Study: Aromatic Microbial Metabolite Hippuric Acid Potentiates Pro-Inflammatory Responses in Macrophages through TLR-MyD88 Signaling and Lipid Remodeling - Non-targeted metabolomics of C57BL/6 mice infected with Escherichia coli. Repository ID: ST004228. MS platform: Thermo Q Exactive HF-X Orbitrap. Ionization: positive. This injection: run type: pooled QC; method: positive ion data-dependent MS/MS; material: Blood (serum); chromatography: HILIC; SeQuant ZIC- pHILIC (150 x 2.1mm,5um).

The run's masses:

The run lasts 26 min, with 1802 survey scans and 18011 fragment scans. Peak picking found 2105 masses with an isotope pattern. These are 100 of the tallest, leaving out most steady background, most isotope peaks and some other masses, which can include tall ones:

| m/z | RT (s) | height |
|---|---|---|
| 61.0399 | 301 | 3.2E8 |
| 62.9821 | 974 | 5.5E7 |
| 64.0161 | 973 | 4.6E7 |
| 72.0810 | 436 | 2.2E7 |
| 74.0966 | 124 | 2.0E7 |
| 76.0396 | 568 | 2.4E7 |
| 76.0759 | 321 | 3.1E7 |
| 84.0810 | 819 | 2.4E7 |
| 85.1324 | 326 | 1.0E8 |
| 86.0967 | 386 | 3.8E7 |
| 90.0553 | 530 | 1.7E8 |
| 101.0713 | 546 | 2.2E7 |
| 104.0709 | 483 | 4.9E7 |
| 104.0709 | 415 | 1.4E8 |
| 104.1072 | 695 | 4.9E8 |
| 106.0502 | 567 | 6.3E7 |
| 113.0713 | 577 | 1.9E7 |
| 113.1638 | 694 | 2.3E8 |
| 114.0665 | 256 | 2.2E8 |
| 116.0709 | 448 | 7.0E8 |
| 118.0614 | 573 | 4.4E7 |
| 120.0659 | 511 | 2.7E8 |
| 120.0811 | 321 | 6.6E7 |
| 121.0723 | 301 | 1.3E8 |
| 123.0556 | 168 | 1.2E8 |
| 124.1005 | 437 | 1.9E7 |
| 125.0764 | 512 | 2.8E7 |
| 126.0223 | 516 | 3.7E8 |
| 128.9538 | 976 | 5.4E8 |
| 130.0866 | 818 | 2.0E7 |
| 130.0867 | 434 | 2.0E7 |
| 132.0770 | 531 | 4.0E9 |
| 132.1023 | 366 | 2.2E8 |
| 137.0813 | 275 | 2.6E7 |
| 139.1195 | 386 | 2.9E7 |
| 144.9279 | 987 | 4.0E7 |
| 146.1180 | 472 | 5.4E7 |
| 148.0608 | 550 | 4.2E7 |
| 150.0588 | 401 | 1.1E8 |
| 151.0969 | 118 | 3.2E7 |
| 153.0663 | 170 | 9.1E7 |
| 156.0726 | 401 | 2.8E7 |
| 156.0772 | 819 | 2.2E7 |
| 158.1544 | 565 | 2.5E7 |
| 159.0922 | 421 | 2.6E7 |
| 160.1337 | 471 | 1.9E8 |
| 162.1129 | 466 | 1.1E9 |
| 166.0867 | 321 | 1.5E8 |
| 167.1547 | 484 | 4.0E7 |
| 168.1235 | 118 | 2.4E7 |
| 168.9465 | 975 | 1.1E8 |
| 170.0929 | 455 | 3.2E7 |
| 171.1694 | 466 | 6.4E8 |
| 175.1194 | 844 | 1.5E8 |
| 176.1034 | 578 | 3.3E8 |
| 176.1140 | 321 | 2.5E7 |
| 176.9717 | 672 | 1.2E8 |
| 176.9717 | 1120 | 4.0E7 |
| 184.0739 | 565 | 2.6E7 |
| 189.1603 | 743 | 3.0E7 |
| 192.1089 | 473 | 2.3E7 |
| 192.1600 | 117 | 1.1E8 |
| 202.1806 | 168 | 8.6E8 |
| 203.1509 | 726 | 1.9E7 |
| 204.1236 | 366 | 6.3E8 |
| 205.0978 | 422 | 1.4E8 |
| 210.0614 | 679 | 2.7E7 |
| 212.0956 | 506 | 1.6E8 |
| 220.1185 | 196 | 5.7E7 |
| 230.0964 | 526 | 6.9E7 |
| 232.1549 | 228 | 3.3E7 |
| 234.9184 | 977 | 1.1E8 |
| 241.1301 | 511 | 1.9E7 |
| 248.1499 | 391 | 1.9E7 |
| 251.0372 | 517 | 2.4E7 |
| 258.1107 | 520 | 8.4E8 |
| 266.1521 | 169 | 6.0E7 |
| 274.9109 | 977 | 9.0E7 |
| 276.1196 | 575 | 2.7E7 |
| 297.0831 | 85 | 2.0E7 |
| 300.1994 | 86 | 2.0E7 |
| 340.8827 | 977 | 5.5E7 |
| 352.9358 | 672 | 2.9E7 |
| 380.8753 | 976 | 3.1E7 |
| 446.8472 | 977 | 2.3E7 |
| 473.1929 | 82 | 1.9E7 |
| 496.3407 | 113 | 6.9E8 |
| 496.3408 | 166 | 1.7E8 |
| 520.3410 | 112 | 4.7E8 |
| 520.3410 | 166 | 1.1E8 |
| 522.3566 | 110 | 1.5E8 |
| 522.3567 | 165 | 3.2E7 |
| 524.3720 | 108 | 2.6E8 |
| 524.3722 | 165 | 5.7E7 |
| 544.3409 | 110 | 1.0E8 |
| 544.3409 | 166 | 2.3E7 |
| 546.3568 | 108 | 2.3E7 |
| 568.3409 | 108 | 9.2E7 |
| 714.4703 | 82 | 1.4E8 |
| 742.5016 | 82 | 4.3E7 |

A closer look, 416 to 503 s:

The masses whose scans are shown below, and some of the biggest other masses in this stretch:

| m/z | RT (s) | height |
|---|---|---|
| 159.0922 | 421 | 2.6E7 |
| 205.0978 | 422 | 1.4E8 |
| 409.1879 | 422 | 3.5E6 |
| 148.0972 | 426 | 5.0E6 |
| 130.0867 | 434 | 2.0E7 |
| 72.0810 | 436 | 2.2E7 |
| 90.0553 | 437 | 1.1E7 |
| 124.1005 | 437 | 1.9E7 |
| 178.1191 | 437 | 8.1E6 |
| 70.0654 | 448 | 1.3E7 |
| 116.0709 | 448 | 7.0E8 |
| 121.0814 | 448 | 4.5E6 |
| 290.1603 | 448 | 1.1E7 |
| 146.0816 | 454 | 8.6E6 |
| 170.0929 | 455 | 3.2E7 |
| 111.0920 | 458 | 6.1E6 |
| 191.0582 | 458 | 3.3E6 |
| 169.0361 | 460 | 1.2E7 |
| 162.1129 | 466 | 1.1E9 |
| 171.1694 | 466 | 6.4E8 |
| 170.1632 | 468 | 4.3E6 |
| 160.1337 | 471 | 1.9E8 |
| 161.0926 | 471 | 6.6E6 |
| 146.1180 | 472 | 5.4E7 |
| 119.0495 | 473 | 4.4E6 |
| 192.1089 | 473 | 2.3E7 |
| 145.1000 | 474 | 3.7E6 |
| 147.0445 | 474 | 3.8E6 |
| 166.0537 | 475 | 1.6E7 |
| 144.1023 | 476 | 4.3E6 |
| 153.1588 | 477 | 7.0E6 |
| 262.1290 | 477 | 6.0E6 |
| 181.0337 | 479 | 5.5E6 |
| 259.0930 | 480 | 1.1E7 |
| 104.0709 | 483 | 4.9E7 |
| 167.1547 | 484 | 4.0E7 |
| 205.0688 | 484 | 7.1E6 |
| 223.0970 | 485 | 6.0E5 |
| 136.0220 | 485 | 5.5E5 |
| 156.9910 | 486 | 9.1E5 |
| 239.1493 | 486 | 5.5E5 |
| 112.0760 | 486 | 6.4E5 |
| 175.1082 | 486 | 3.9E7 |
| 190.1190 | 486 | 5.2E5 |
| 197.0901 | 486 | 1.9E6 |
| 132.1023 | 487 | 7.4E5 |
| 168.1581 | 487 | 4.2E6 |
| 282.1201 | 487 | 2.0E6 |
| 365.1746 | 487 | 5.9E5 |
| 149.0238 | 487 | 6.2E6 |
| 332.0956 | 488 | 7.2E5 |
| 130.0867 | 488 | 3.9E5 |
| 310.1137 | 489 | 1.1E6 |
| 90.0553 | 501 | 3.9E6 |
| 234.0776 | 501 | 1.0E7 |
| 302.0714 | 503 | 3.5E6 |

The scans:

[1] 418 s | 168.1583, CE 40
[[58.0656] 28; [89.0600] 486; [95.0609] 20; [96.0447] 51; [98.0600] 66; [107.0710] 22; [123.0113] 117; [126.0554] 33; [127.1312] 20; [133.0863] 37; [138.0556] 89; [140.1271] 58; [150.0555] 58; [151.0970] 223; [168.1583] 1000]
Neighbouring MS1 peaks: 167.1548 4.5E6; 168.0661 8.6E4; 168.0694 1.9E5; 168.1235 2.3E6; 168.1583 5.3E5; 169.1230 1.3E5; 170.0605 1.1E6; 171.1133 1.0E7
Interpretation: No formula scored well. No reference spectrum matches. The spectrum may be mixed.

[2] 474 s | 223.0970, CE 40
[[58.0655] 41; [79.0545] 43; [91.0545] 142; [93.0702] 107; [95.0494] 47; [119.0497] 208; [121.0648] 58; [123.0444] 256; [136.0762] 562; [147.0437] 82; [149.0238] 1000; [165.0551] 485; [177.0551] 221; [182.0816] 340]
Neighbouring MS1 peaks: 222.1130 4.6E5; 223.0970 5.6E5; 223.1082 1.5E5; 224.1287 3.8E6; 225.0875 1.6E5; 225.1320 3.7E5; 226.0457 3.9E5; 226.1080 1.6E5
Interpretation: Ion C12H15O4+, likely [M+H]+ of C12H14O4; structure open.
Annotated peaks: m/z 79.0545 C6H7+; m/z 91.0545 C7H7+; m/z 93.0702 C7H9+; m/z 95.0494 C6H7O+; m/z 119.0497 C8H7O+; m/z 121.0648 C8H9O+; m/z 123.0444 C7H7O2+; m/z 147.0437 C9H7O2+; m/z 149.0238 C8H5O3+; m/z 165.0551 C9H9O3+; m/z 177.0551 C10H9O3+

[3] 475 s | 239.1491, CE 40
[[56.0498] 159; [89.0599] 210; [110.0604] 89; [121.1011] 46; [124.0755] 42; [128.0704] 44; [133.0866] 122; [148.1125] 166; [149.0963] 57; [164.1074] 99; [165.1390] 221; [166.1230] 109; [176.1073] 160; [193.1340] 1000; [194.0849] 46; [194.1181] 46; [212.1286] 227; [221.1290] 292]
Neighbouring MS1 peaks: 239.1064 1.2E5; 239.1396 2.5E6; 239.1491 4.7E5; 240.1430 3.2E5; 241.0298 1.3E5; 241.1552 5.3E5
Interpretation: Fragments with one fitting formula: 166.1230 C10H16NO+, 165.1390 C10H17N2+, 164.1074 C10H14NO+, 133.0866 C6H13O3+, 110.0604 C6H8NO+, 89.0599 C4H9O2+, 56.0498 C3H6N+. Possible markers: 89.0599 (polyethylene glycol unit). No formula scored well. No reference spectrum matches. The spectrum may be mixed.

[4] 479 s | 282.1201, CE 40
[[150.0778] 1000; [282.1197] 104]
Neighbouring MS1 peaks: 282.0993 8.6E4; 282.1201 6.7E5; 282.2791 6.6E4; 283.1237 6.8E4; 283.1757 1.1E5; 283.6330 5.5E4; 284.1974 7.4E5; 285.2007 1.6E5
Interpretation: The ion is C11H16N5O4+.
Annotated peaks: m/z 150.0778 C6H8N5+; m/z 282.1197 precursor

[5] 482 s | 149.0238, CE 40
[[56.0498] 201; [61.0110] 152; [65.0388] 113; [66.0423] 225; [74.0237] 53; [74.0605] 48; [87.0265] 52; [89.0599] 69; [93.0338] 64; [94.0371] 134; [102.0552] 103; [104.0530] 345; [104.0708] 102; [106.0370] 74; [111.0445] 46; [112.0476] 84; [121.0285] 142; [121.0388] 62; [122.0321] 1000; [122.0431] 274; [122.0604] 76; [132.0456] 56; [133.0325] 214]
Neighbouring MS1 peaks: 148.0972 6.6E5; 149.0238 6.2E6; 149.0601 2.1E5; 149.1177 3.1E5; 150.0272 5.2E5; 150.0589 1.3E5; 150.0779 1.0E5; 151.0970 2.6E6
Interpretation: Ion formula probably C8H5O3+. Much of the strong signal is not assigned to this ion.

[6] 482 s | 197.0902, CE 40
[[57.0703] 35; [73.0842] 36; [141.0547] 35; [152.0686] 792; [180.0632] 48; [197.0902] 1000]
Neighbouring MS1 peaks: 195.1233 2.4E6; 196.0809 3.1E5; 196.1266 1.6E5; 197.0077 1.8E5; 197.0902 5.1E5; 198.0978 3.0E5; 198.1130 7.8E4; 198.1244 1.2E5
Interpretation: Ion C7H14N2NaO3+, likely [M+Na]+ of C7H14N2O3; structure open. Class: Carboxylic acids and derivatives.
Annotated peaks: m/z 57.0703 C4H9+; m/z 141.0547 C7H9O3+; m/z 152.0686 C6H11NNaO2+; m/z 180.0632 C7H11NNaO3+; m/z 197.0902 precursor
Candidates for C7H14N2O3 [M+Na]+, with the chance of each: 0.20 N-epsilon-Formyl-L-lysine, NC(CCCCNC=O)C(=O)O; 0.80 something else

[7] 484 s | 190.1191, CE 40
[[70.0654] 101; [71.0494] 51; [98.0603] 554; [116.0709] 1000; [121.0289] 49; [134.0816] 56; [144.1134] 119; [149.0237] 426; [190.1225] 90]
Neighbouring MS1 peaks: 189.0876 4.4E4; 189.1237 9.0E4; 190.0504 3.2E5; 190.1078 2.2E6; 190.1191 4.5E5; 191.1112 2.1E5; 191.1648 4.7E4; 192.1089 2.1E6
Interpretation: Ion C7H16N3O3+, likely [M+H]+ of C7H15N3O3; structure open. The spectrum may be mixed.
Annotated peaks: m/z 70.0654 C4H8N+; m/z 71.0494 C4H7O+; m/z 98.0603 C5H8NO+; m/z 116.0709 C5H10NO2+; m/z 134.0816 C5H12NO3+; m/z 144.1134 C6H14N3O+

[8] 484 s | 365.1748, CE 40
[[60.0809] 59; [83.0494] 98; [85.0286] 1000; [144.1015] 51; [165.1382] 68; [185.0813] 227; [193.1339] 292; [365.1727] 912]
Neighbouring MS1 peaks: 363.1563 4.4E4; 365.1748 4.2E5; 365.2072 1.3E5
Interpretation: Ranked ion formulas (unconfirmed): C15H29N2O6S+ 0.77. Top candidate: [M+H]+ of C15H28N2O6S. Under C15H29N2O6S+: assigned product ions: 193.1339 C11H17N2O+, 185.0813 C9H13O4+, 165.1382 C10H17N2+, 144.1015 C7H14NO2+, 85.0286 C4H5O2+, 83.0494 C5H7O+, 60.0809 C3H10N+. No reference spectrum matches.

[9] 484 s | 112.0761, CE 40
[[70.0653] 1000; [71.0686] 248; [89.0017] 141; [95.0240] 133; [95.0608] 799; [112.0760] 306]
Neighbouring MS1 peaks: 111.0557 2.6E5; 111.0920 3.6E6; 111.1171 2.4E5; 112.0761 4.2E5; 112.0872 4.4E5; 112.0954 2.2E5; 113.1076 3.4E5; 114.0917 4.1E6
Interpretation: The ion is C6H10NO+. The spectrum may be mixed.

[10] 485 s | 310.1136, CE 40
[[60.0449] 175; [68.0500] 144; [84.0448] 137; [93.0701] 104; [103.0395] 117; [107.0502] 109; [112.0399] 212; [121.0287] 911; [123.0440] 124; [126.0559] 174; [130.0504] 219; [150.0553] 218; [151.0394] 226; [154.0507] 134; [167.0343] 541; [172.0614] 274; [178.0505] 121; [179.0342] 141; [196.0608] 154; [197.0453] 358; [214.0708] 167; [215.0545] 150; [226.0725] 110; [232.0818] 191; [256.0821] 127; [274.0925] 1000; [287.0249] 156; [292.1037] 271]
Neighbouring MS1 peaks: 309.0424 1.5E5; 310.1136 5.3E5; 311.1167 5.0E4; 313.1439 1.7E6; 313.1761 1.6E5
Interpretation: Neutral formula C11H19NO9 ([M+H]+); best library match N-acetylneuraminate, SMILES CC(=O)NC1C(O)CC(O)(C(=O)O)OC1C(O)C(O)CO. The isomer Aceneuramic acid (CC(=O)NC(C(O)CC(=O)C(=O)O)C(O)C(O)C(O)CO) fits about as well.
Annotated peaks: m/z 60.0449 C2H6NO+; m/z 68.0500 C4H6N+; m/z 84.0448 C4H6NO+; m/z 103.0395 C4H7O3+; m/z 112.0399 C5H6NO2+; m/z 121.0287 C7H5O2+; m/z 123.0440 C7H7O2+; m/z 126.0559 C6H8NO2+; m/z 130.0504 C5H8NO3+; m/z 150.0553 C8H8NO2+; m/z 151.0394 C8H7O3+; m/z 154.0507 C7H8NO3+; m/z 167.0343 C8H7O4+; m/z 172.0614 C7H10NO4+; m/z 178.0505 C9H8NO3+; m/z 179.0342 C9H7O4+; m/z 196.0608 C9H10NO4+; m/z 197.0453 C9H9O5+; m/z 214.0708 C9H12NO5+; m/z 232.0818 C9H14NO6+; m/z 256.0821 C11H14NO6+; m/z 274.0925 C11H16NO7+; m/z 292.1037 C11H18NO8+

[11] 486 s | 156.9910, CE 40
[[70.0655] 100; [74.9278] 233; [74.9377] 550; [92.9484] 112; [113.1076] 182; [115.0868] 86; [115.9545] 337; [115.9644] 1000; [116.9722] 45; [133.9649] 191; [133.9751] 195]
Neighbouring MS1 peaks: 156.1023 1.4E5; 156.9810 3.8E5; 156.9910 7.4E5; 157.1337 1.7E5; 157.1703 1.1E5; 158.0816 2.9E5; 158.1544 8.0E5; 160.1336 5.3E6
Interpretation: Reads as inorganic or metal-containing ion. The spectrum may be mixed.

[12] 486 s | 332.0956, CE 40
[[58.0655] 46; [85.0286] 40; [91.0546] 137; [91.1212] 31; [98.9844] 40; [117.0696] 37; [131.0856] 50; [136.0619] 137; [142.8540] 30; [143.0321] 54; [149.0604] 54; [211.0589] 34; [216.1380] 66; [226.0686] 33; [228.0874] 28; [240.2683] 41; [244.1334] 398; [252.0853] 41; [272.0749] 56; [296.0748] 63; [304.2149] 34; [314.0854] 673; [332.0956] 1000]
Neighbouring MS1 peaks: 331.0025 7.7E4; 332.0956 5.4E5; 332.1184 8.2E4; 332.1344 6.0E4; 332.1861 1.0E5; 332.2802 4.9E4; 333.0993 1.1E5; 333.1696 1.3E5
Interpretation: Elutes with scan 10, and the two masses fit one molecule, C11H19NO9, as [M+H]+ there and [M+Na]+ here. The ion is then C11H19NNaO9+.
Annotated peaks: m/z 58.0655 C3H8N+; m/z 85.0286 C4H5O2+; m/z 91.0546 C7H7+; m/z 117.0696 C9H9+; m/z 131.0856 C10H11+; m/z 143.0321 C4H8NaO4+; m/z 149.0604 C9H9O2+; m/z 211.0589 C8H12NaO5+; m/z 226.0686 C8H13NNaO5+; m/z 228.0874 C10H14NO5+; m/z 252.0853 C10H15NNaO5+; m/z 272.0749 C9H15NNaO7+; m/z 314.0854 C11H17NNaO8+; m/z 332.0956 precursor

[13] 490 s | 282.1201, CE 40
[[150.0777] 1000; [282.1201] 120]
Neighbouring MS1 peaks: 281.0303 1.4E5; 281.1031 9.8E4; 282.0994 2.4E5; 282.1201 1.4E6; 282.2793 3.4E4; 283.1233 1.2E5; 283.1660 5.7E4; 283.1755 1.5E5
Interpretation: The ion is C11H16N5O4+.
Annotated peaks: m/z 150.0777 C6H8N5+; m/z 282.1201 precursor

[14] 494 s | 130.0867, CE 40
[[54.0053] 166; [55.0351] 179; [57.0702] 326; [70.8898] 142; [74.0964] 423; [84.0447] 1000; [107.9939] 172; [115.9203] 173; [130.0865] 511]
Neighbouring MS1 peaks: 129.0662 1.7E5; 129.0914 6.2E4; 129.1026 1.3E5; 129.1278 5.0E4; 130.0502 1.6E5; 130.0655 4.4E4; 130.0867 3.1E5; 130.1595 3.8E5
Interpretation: Ion C6H12NO2+, likely [M+H]+ of C6H11NO2; structure open. The spectrum may be mixed.
Annotated peaks: m/z 57.0702 C4H9+; m/z 74.0964 C4H12N+; m/z 84.0447 C4H6NO+; m/z 130.0865 precursor

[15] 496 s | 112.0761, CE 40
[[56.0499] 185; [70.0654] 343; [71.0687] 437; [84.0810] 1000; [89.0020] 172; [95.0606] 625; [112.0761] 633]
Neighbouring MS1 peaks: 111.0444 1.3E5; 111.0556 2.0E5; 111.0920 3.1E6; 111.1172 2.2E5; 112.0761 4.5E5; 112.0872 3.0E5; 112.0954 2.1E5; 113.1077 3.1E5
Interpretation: The ion is C6H10NO+.
Annotated peaks: m/z 56.0499 C3H6N+; m/z 70.0654 C4H8N+; m/z 84.0810 C5H10N+; m/z 112.0761 precursor
Candidates for C6H11NO2 [M+H-H2O]+, with the chance of each: 0.06 Pipecolic acid, O=C(O)C1CCCCN1; 0.04 cycloleucine, NC1(C(=O)O)CCCC1; 0.04 N-Methyl-L-proline, CN1CCCC1C(=O)O; 0.86 something else

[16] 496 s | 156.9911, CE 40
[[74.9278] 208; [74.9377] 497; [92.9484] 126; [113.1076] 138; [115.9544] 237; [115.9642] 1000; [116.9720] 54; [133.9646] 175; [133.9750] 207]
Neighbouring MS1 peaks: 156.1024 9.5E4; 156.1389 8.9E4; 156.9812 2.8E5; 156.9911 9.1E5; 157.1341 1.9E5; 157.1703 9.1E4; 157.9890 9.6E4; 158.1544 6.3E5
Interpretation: Reads as inorganic or metal-containing ion.

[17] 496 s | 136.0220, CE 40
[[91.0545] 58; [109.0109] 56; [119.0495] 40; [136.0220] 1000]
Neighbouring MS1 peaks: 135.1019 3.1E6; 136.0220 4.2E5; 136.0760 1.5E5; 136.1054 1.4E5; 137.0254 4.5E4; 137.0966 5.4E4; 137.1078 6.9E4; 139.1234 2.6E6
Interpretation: Ion formula probably C7H6NS+.

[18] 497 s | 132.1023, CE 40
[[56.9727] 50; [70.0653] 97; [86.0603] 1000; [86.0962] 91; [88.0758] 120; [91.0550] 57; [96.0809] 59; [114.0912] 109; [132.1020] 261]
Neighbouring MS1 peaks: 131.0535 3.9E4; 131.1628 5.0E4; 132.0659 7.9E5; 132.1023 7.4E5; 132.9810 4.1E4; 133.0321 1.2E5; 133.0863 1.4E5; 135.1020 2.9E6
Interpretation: Ion C6H14NO2+, likely [M+H]+ of C6H13NO2; structure open.
Annotated peaks: m/z 70.0653 C4H8N+; m/z 86.0603 C4H8NO+; m/z 86.0962 C5H12N+; m/z 88.0758 C4H10NO+; m/z 96.0809 C6H10N+; m/z 114.0912 C6H12NO+; m/z 132.1020 precursor

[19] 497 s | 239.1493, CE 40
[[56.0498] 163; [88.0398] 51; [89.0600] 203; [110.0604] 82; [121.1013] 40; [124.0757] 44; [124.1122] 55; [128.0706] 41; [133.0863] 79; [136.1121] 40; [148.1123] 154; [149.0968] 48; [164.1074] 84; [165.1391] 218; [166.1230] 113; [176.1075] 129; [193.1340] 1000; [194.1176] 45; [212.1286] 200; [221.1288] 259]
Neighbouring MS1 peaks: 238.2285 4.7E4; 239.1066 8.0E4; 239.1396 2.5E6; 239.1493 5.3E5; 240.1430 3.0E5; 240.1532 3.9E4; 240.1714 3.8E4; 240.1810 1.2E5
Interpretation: Fragments with one fitting formula: 166.1230 C10H16NO+, 165.1391 C10H17N2+, 164.1074 C10H14NO+, 133.0863 C6H13O3+, 124.1122 C8H14N+, 110.0604 C6H8NO+, 89.0600 C4H9O2+, 88.0398 C3H6NO2+, 56.0498 C3H6N+. Possible markers: 89.0600 (polyethylene glycol unit). No formula scored well. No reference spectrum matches. The spectrum may be mixed.

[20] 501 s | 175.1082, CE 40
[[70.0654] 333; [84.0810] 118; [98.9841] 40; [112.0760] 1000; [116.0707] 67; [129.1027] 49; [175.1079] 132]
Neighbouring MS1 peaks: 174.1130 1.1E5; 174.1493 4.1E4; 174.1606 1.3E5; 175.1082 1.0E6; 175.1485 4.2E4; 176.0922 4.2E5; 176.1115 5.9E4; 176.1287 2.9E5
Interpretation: This mass peaks at the same time as that of scan 6, and together they fit one molecule, C7H14N2O3, as [M+Na]+ there and [M+H]+ here. So this ion is probably C7H15N2O3+.
Annotated peaks: m/z 70.0654 C4H8N+; m/z 84.0810 C5H10N+; m/z 112.0760 C6H10NO+; m/z 116.0707 C5H10NO2+; m/z 129.1027 C6H13N2O+; m/z 175.1079 precursor

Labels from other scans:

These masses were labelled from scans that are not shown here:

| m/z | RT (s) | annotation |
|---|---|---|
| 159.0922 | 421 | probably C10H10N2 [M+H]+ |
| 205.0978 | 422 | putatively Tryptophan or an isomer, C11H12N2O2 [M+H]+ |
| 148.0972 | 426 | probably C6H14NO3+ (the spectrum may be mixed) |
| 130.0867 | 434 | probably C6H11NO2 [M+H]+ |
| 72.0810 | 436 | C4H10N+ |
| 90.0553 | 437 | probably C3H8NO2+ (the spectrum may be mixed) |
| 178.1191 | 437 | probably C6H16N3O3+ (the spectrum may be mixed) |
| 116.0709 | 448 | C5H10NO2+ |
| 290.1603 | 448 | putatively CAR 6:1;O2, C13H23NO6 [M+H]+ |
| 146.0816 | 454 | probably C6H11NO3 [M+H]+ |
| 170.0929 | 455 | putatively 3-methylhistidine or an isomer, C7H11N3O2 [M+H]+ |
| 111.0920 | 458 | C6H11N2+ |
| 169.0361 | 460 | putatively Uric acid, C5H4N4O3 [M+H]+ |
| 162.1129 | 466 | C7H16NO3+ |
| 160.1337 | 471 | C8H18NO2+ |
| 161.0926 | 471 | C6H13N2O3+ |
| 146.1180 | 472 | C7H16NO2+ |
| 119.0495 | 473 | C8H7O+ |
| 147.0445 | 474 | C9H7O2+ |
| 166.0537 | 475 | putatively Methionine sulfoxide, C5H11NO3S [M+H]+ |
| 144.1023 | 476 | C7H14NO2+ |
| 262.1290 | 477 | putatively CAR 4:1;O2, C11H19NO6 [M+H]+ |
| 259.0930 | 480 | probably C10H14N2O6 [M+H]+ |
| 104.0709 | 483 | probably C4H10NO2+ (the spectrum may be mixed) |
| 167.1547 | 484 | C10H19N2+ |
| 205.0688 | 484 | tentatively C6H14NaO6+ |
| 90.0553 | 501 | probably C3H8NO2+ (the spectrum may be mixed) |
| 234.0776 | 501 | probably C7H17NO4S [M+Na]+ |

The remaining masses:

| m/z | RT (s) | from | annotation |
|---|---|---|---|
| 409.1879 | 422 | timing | probably [2M+H]+ of the molecule that gives 205.0978 (putatively Tryptophan or an isomer) |
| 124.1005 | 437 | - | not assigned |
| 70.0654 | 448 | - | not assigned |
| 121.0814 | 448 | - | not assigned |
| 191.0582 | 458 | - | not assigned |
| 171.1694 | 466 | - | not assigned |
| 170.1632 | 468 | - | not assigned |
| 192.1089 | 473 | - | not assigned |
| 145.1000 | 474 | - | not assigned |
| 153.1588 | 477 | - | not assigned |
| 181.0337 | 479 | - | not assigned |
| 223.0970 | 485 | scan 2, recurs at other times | probably C12H14O4 [M+H]+ (perhaps background, or a peak's tail) |
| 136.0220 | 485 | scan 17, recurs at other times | tentatively C7H6NS+ (perhaps background, or a peak's tail) |
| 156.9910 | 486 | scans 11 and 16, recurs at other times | probably an inorganic or metal-containing ion (perhaps background, or a peak's tail) |
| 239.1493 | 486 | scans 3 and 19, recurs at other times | not assigned (perhaps background, or a peak's tail) |
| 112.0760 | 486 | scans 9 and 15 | probably C6H10NO+ (the spectrum may be mixed) |
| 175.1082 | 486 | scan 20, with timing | probably [M+H]+ of the molecule that gives 197.0901 (C7H14N2O3) |
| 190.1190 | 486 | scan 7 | probably C7H15N3O3 [M+H]+ (the spectrum may be mixed) |
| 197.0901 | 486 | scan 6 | probably C7H14N2O3 [M+Na]+ |
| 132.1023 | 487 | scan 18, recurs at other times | probably C6H13NO2 [M+H]+ (perhaps background, or a peak's tail) |
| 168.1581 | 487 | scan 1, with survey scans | probably an isotope peak of 167.1547 |
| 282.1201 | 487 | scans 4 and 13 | C11H16N5O4+ |
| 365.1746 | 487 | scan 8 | not assigned |
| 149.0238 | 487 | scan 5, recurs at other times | tentatively C8H5O3+ (the spectrum may be mixed) (perhaps background, or a peak's tail) |
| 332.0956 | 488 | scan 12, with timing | probably [M+Na]+ of the molecule that gives 310.1137 (putatively N-acetylneuraminate or an isomer) |
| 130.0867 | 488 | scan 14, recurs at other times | probably C6H11NO2 [M+H]+ (the spectrum may be mixed) (perhaps background, or a peak's tail) |
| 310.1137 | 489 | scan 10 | putatively N-acetylneuraminate or an isomer, C11H19NO9 [M+H]+ |
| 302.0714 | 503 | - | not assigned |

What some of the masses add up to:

- At 422 s, 2 masses probably come from one molecule, putatively Tryptophan or an isomer (C11H12N2O2): 205.0978 [M+H]+ and 409.1879 [2M+H]+.
- At 486 s, 2 masses probably come from one molecule, C7H14N2O3: 197.0901 [M+Na]+ and 175.1082 [M+H]+.
- At 489 s, 2 masses probably come from one molecule, putatively N-acetylneuraminate or an isomer (C11H19NO9): 310.1137 [M+H]+ and 332.0956 [M+Na]+.